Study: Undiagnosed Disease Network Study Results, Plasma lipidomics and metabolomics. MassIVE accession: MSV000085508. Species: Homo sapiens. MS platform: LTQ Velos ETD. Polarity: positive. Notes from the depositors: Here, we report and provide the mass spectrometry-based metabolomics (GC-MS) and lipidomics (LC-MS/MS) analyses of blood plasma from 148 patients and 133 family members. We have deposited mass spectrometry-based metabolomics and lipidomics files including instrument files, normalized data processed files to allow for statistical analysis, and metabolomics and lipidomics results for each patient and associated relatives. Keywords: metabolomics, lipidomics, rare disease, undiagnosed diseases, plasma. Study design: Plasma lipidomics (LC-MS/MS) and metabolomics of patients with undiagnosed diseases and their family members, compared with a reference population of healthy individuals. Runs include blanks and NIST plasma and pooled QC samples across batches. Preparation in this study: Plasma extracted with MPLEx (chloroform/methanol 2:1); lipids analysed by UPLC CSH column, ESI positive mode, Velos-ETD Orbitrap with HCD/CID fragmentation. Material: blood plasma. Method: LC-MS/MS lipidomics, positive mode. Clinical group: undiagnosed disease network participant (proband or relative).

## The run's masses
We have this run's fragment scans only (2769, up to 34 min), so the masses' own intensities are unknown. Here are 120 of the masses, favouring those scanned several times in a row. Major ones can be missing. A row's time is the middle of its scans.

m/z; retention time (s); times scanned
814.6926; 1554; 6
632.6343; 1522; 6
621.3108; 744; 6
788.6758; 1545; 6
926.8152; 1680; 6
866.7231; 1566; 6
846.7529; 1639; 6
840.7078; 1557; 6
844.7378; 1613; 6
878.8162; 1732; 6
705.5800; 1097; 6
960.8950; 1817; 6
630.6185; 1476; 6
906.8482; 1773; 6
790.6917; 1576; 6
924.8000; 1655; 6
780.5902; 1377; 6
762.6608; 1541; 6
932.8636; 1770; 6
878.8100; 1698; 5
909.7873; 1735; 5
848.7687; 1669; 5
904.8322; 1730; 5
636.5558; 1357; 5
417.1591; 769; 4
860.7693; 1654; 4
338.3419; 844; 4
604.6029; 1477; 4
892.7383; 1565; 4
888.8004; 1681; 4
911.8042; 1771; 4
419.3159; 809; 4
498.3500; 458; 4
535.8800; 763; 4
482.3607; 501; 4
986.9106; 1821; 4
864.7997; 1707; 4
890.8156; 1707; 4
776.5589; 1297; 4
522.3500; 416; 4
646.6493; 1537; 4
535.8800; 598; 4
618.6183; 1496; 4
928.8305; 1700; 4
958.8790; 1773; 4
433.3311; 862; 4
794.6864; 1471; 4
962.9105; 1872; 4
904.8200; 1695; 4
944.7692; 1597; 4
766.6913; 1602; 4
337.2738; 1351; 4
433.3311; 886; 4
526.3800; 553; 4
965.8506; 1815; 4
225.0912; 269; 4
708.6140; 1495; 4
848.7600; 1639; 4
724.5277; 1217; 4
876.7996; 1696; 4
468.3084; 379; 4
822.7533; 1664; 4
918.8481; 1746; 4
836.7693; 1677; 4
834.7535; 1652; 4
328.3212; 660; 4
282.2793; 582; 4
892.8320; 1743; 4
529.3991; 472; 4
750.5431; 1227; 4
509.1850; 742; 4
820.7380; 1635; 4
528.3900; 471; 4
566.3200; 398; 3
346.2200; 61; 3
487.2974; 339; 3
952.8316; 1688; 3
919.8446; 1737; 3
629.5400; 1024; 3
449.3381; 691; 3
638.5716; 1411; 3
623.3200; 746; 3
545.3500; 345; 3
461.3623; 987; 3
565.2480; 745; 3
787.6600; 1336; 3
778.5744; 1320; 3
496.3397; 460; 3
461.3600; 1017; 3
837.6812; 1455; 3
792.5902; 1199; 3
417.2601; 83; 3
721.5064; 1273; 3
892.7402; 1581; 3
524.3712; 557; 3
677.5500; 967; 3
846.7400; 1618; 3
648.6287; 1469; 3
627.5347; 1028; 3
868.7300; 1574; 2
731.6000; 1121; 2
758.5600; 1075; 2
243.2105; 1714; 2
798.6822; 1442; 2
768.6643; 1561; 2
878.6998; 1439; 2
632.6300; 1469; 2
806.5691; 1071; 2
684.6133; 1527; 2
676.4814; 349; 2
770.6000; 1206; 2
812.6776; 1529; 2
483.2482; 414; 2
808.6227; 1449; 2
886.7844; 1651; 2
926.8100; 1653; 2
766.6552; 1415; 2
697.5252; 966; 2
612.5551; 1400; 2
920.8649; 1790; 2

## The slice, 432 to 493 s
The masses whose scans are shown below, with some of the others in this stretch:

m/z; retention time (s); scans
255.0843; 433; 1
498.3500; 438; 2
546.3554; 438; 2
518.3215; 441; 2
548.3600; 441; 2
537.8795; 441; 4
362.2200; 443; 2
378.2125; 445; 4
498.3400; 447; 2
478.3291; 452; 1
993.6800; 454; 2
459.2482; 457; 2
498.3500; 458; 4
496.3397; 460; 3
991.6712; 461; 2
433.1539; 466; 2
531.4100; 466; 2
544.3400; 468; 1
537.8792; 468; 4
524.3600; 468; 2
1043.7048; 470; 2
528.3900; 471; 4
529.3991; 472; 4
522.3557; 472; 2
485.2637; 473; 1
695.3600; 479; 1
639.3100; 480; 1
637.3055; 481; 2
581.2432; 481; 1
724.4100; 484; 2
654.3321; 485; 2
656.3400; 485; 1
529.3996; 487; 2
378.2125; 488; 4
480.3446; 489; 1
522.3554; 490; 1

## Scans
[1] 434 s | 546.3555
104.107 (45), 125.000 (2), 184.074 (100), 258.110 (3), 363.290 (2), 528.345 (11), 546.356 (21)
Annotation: Level 3: LPC 20:3 | C28H52NO7P | [M+H]+. The chain is known only by its carbons and double bonds.
Fragment ions:
  104.107 C5H14NO+
  184.074 C5H15NO4P+
  528.345 C28H51NO6P+ (loss of H2O)
  546.356 C28H53NO7P+ precursor

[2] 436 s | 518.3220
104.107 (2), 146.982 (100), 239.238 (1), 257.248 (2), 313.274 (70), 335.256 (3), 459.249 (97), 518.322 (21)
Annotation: Tentatively the lipid LPC 16:0 (C24H50NO7P, [M+Na]+). (p = 0.64).
Fragment ions:
  146.982 C2H5NaO4P+
  313.274 C19H37O3+
  459.249 C21H41NaO7P+ (loss of C3H9N)
  518.322 C24H50NNaO7P+ precursor

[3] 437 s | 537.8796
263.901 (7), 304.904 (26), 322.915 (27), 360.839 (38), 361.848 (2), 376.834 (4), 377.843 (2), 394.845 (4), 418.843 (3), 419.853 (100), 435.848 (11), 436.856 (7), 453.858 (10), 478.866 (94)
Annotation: Likely inorganic or metal-containing ion. (p = 0.80)

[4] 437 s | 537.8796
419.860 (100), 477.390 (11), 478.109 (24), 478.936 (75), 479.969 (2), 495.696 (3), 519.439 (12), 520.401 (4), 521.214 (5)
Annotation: Likely inorganic or metal-containing ion. (p = 0.80)

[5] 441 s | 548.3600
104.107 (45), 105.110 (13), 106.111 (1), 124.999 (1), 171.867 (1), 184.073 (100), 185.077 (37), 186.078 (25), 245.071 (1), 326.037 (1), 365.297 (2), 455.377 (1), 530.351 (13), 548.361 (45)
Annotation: Losses from the precursor: H2O to 530.351. Fragments with one fitting formula: 104.107 C5H14NO+. No confident formula. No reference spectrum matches.

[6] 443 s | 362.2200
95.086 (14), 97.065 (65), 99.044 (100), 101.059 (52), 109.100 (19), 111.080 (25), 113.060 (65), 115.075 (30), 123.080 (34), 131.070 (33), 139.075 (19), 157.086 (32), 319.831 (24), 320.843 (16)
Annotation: Fragments with one fitting formula: 157.086 C8H13O3+, 131.070 C6H11O3+, 113.060 C6H9O2+, 111.080 C7H11O+, 99.044 C5H7O2+, 97.065 C6H9O+, 95.086 C7H11+. Ranked ion formulas (unconfirmed): C17H33ClN3O3+ 0.08. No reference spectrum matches.

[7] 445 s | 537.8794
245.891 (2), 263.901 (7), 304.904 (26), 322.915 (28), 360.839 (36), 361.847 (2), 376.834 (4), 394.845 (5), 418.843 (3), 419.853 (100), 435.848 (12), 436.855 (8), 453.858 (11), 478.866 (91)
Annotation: Likely inorganic or metal-containing ion. (p = 0.80)

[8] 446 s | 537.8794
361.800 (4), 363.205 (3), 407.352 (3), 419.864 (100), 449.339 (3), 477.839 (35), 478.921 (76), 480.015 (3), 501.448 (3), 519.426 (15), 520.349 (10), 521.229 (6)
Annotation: Likely inorganic or metal-containing ion. This scan alone may not settle the call. (p = 0.78)

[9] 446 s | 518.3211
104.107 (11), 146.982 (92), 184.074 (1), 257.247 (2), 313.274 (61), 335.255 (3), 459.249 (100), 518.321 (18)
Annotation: Tentatively the lipid LPC 16:0 (C24H50NO7P, [M+Na]+). (p = 0.64).
Fragment ions:
  104.107 C5H14NO+
  146.982 C2H5NaO4P+
  313.274 C19H37O3+
  459.249 C21H41NaO7P+ (loss of C3H9N)
  518.321 C24H50NNaO7P+ precursor

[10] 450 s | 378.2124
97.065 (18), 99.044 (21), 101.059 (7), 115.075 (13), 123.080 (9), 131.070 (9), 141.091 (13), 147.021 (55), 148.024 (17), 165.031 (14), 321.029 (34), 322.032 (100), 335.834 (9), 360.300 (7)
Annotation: Fragments with one fitting formula: 141.091 C8H13O2+, 131.070 C6H11O3+, 123.080 C8H11O+, 97.065 C6H9O+. No confident formula. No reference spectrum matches.

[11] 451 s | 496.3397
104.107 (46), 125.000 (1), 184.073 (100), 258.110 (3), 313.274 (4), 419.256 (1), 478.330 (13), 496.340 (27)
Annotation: LPC 16:0, C24H50NO7P, [M+H]+; lysophosphatidylcholine by its class-specific fragments. The spectrum gives chain length, not branching or attachment site.
Fragment ions:
  104.107 C5H14NO+
  184.073 C5H15NO4P+
  313.274 C19H37O3+
  478.330 C24H49NO6P+ (loss of H2O)
  496.340 C24H51NO7P+ precursor

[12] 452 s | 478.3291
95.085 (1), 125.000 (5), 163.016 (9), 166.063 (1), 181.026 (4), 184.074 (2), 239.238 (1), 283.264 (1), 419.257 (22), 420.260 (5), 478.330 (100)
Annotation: Composition C24H49NO6P+; not identified further. (p = 0.99).
Fragment ions:
  125.000 C2H6O4P+
  163.016 C5H8O4P+
  181.026 C5H10O5P+
  184.074 C5H15NO4P+
  239.238 C16H31O+
  283.264 C18H35O2+
  419.257 C21H40O6P+ (loss of C3H9N)
  478.330 C24H49NO6P+ precursor

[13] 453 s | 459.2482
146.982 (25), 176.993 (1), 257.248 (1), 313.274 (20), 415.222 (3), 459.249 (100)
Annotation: [M+Na]+ of C21H41O7P; a weak lead is C=COP(=O)(O)OCC(O)COC(=O)CCCCCCCCCCCCCCC or something close to it. (p = 0.51). Class: Glycerophospholipids.
Fragment ions:
  146.982 C2H5NaO4P+
  313.274 C19H37O3+
  415.222 C19H37NaO6P+ (loss of C2H4O)
  459.249 C21H41NaO7P+ precursor
Ranked candidates for C21H41O7P [M+Na]+:
  C=COP(=O)(O)OCC(O)COC(=O)CCCCCCCCCCCCCCC 0.25
  CCCCCCCCCCCCCCCC(=O)OCC(O)COP1(=O)OCCO1 (in silico) 0.10
  not listed 0.65

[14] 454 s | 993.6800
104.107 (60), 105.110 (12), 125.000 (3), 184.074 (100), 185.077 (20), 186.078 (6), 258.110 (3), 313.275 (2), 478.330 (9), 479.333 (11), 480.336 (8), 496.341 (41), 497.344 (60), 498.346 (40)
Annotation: Tentative composition C48H101N2O14P2+. The selected precursor is its M+2 isotope peak. (p = 0.74)

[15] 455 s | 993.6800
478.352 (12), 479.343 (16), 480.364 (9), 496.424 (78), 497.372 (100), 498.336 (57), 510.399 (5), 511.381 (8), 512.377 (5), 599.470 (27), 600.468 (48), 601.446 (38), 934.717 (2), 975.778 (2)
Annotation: Tentative composition C48H101N2O14P2+. The selected precursor is its M+2 isotope peak. (p = 0.87)

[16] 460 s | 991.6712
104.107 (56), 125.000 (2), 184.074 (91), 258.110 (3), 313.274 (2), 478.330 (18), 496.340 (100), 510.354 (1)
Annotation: Comes out with scan 11, and together they fit one molecule, C24H50NO7P, as [M+H]+ there and [2M+H]+ here. So this ion is probably C48H101N2O14P2+.
Fragment ions:
  104.107 C5H14NO+
  184.074 C5H15NO4P+

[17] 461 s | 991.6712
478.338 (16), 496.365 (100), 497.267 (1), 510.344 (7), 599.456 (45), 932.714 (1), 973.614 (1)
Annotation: Appears at about the same time as scan 11, and together they fit one molecule, C24H50NO7P, as [M+H]+ there and [2M+H]+ here. The ion is then C48H101N2O14P2+.
Fragment ions:
  496.365 C28H50NO6+
  599.456 C31H69O6P2+

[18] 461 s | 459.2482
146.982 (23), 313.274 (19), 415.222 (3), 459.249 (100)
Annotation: [M+Na]+ of C21H41O7P; a weak lead is C=COP(=O)(O)OCC(O)COC(=O)CCCCCCCCCCCCCCC or something close to it. (p = 0.51). Class: Glycerophospholipids.
Fragment ions:
  146.982 C2H5NaO4P+
  313.274 C19H37O3+
  415.222 C19H37NaO6P+ (loss of C2H4O)
  459.249 C21H41NaO7P+ precursor
Ranked candidates for C21H41O7P [M+Na]+:
  C=COP(=O)(O)OCC(O)COC(=O)CCCCCCCCCCCCCCC 0.25
  CCCCCCCCCCCCCCCC(=O)OCC(O)COP1(=O)OCCO1 (in silico) 0.10
  not listed 0.65

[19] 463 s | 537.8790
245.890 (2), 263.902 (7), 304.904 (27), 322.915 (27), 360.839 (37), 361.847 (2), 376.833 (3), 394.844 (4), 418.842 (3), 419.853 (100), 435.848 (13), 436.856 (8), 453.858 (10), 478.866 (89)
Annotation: Likely inorganic or metal-containing ion. (p = 0.80)

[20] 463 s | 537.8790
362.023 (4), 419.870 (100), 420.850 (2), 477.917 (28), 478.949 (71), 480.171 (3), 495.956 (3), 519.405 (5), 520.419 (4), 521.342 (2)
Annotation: Likely inorganic or metal-containing ion. (p = 0.80)

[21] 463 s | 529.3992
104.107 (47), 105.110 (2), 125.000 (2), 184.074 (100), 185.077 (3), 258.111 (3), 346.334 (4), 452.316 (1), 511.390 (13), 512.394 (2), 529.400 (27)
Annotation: Losses from the precursor: H2O to 511.390. Fragments with one fitting formula: 104.107 C5H14NO+. No confident formula. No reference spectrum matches.

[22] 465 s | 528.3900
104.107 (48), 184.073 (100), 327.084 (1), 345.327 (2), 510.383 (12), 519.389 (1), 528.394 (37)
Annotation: Fragments with one fitting formula: 104.107 C5H14NO+. Ranked ion formulas (unconfirmed): C28H55N3O4P+ 0.44; C33H51N3NaO+ 0.12. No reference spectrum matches.

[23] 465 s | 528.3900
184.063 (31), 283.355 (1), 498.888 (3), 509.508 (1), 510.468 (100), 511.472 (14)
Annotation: Tentative composition C29H54NO7+. This scan alone may not settle the call. Some main peaks are unassigned, so the spectrum may be mixed.

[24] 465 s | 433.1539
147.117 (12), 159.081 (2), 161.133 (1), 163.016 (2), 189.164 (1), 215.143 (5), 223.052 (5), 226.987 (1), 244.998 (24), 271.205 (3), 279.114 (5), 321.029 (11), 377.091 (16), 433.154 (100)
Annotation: Losses from the precursor: C4H8 to 377.091. Ranked ion formulas (unconfirmed): C20H25N4O5S+ 0.58. Top candidate: [M+H]+ of C20H24N4O5S. Assuming C20H25N4O5S+: assigned product ions: 377.091 C16H17N4O5S+, 321.029 C12H9N4O5S+, 244.998 C6H5N4O5S+, 215.143 C15H19O+, 189.164 C14H21+, 161.133 C12H17+, 159.081 C11H11O+, 147.117 C11H15+. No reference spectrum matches.

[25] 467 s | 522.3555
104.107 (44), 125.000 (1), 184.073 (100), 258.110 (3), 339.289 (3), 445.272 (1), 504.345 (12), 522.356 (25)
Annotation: LPC 18:1, C26H52NO7P, [M+H]+; lysophosphatidylcholine by its class-specific fragments.
Fragment ions:
  104.107 C5H14NO+
  184.073 C5H15NO4P+
  504.345 C26H51NO6P+ (loss of H2O)
  522.356 C26H53NO7P+ precursor

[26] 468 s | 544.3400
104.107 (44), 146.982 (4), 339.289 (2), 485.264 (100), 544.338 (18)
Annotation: Probably LPC 20:4, C28H50NO7P, as [M+H]+. (p = 0.87).
Fragment ions:
  104.107 C5H14NO+
  485.264 C25H42O7P+ (loss of C3H9N)
  544.338 C28H51NO7P+ precursor

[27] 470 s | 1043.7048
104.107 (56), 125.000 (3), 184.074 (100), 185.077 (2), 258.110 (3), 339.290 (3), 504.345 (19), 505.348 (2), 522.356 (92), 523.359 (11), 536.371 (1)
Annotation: Appears at about the same time as scan 25, and the two masses fit one molecule, C26H52NO7P, as [M+H]+ there and [2M+H]+ here. So this ion is probably C52H105N2O14P2+.
Fragment ions:
  104.107 C5H14NO+
  184.074 C5H15NO4P+

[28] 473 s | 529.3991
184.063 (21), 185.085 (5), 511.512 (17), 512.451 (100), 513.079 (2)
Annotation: Tentative composition C32H53N2O4+. This scan alone may not settle the call. Some main peaks are unassigned, so the spectrum may be mixed.

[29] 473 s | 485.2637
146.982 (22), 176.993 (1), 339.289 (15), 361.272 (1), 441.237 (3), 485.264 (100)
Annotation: Ion C23H43NaO7P+, likely [M+Na]+ of C23H43O7P; structure open. (p = 0.95). Class: Glycerophospholipids.
Fragment ions:
  146.982 C2H5NaO4P+
  339.289 C21H39O3+
  441.237 C21H39NaO6P+ (loss of C2H4O)
  485.264 C23H43NaO7P+ precursor
Ranked candidates for C23H43O7P [M+Na]+:
  CCCCCCCCC=CCCCCCCCC(=O)OCC(O)COP1(=O)OCCO1 (in silico) 0.17
  C=COP(=O)(O)OCC(O)COC(=O)CCCCCCCC=CCCCCCCCC (in silico) 0.03
  not listed 0.80

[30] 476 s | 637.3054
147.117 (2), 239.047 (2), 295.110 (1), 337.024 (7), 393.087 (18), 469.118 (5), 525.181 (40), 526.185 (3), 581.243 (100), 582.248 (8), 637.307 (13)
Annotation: Tentative composition C33H51O8P2+. (p = 0.58).
Fragment ions:
  337.024 C11H15O8P2+
  393.087 C15H23O8P2+
  469.118 C21H27O8P2+
  525.181 C25H35O8P2+
  581.243 C29H43O8P2+ (loss of C4H8)
  637.307 C33H51O8P2+ precursor
Ranked candidates for C33H50O8P2 [M+H]+:
  CC(C)(C)c1ccc(OP2(=O)OCC3(CO2)COP(=O)(Oc2ccc(C(C)(C)C)cc2C(C)(C)C)OC3)c(C(C)(C)C)c1 0.47
  not listed 0.53

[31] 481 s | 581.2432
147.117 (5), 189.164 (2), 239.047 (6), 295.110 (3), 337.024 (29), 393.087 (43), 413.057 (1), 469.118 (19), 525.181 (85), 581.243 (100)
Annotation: Losses from the precursor: C4H8 to 525.181. Fragments with one fitting formula: 147.117 C11H15+. No confident formula. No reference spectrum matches.

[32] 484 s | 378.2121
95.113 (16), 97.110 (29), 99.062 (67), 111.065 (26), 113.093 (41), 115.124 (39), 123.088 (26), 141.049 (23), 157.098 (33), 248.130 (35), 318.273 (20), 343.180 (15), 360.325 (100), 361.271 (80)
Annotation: Tentative composition C17H32NO8+. This scan alone may not settle the call.

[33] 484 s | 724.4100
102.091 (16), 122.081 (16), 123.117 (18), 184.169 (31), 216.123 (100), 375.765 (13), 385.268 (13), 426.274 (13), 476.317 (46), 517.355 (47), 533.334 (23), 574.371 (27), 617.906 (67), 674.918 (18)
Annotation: Fragments with one fitting formula: 123.117 C9H15+, 122.081 C4H12NO3+, 102.091 C5H12NO+. No confident formula. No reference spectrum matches.

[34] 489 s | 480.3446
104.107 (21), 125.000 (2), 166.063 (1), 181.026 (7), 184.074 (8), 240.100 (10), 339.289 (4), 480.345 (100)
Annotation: Ion C24H51NO6P+, likely [M+H]+ of C24H50NO6P; structure open. (p = 0.96). Class: Glycerophospholipids.
Fragment ions:
  104.107 C5H14NO+
  125.000 C2H6O4P+
  181.026 C5H10O5P+
  184.074 C5H15NO4P+
  240.100 C8H19NO5P+
  339.289 C21H39O3+
  480.345 C24H51NO6P+ precursor

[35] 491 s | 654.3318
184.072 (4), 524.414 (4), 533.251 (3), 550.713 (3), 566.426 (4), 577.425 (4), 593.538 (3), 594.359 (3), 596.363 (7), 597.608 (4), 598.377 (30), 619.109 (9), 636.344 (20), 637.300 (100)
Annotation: Tentative composition C33H54NO8P2+. This scan alone may not settle the call.

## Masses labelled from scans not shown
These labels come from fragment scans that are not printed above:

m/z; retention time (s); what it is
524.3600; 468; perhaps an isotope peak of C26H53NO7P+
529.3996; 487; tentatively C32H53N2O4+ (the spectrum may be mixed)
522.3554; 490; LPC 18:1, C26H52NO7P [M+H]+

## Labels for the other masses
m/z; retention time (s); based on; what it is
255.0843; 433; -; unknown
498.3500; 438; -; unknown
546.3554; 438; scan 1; LPC 20:3, C28H52NO7P [M+H]+
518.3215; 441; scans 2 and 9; tentatively LPC 16:0, C24H50NO7P [M+Na]+
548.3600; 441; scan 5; unknown
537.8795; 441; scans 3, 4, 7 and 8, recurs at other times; probably an inorganic or metal-containing ion (perhaps background, or a peak's tail)
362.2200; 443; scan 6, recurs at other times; unknown (perhaps background, or a peak's tail)
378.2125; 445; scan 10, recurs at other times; unknown (perhaps background, or a peak's tail)
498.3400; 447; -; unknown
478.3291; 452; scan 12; C24H49NO6P+
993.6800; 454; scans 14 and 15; perhaps an isotope peak of C48H101N2O14P2+
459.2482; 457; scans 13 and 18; tentatively C=COP(=O)(O)OCC(O)COC(=O)CCCCCCCCCCCCCCC or an isomer, C21H41O7P [M+Na]+
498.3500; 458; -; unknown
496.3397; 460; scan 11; LPC 16:0, C24H50NO7P [M+H]+
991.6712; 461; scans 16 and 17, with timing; probably [2M+H]+ of the molecule that gives 496.3397 (LPC 16:0)
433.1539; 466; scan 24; unknown
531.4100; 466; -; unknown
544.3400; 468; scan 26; likely LPC 20:4, C28H50NO7P [M+H]+
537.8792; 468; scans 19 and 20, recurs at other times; probably an inorganic or metal-containing ion (perhaps background, or a peak's tail)
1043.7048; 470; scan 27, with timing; probably [2M+H]+ of the molecule that gives 522.3557 (LPC 18:1)
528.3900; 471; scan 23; tentatively C29H54NO7+ (the spectrum may be mixed)
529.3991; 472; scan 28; tentatively C32H53N2O4+ (the spectrum may be mixed)
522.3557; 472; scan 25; LPC 18:1, C26H52NO7P [M+H]+
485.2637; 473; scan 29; probably C23H43O7P [M+Na]+
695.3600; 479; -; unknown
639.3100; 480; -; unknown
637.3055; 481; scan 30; tentatively C33H51O8P2+
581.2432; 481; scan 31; unknown
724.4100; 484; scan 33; unknown
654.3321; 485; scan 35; tentatively C33H54NO8P2+
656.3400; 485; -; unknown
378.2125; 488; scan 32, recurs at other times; tentatively C17H32NO8+ (perhaps background, or a peak's tail)
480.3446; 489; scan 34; probably C24H50NO6P [M+H]+

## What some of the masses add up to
- At 460 s, 2 masses probably come from one molecule, LPC 16:0 (C24H50NO7P): 496.3397 [M+H]+ and 991.6712 [2M+H]+.
- At 472 s, 2 masses probably come from one molecule, LPC 18:1 (C26H52NO7P): 522.3557 [M+H]+ and 1043.7048 [2M+H]+.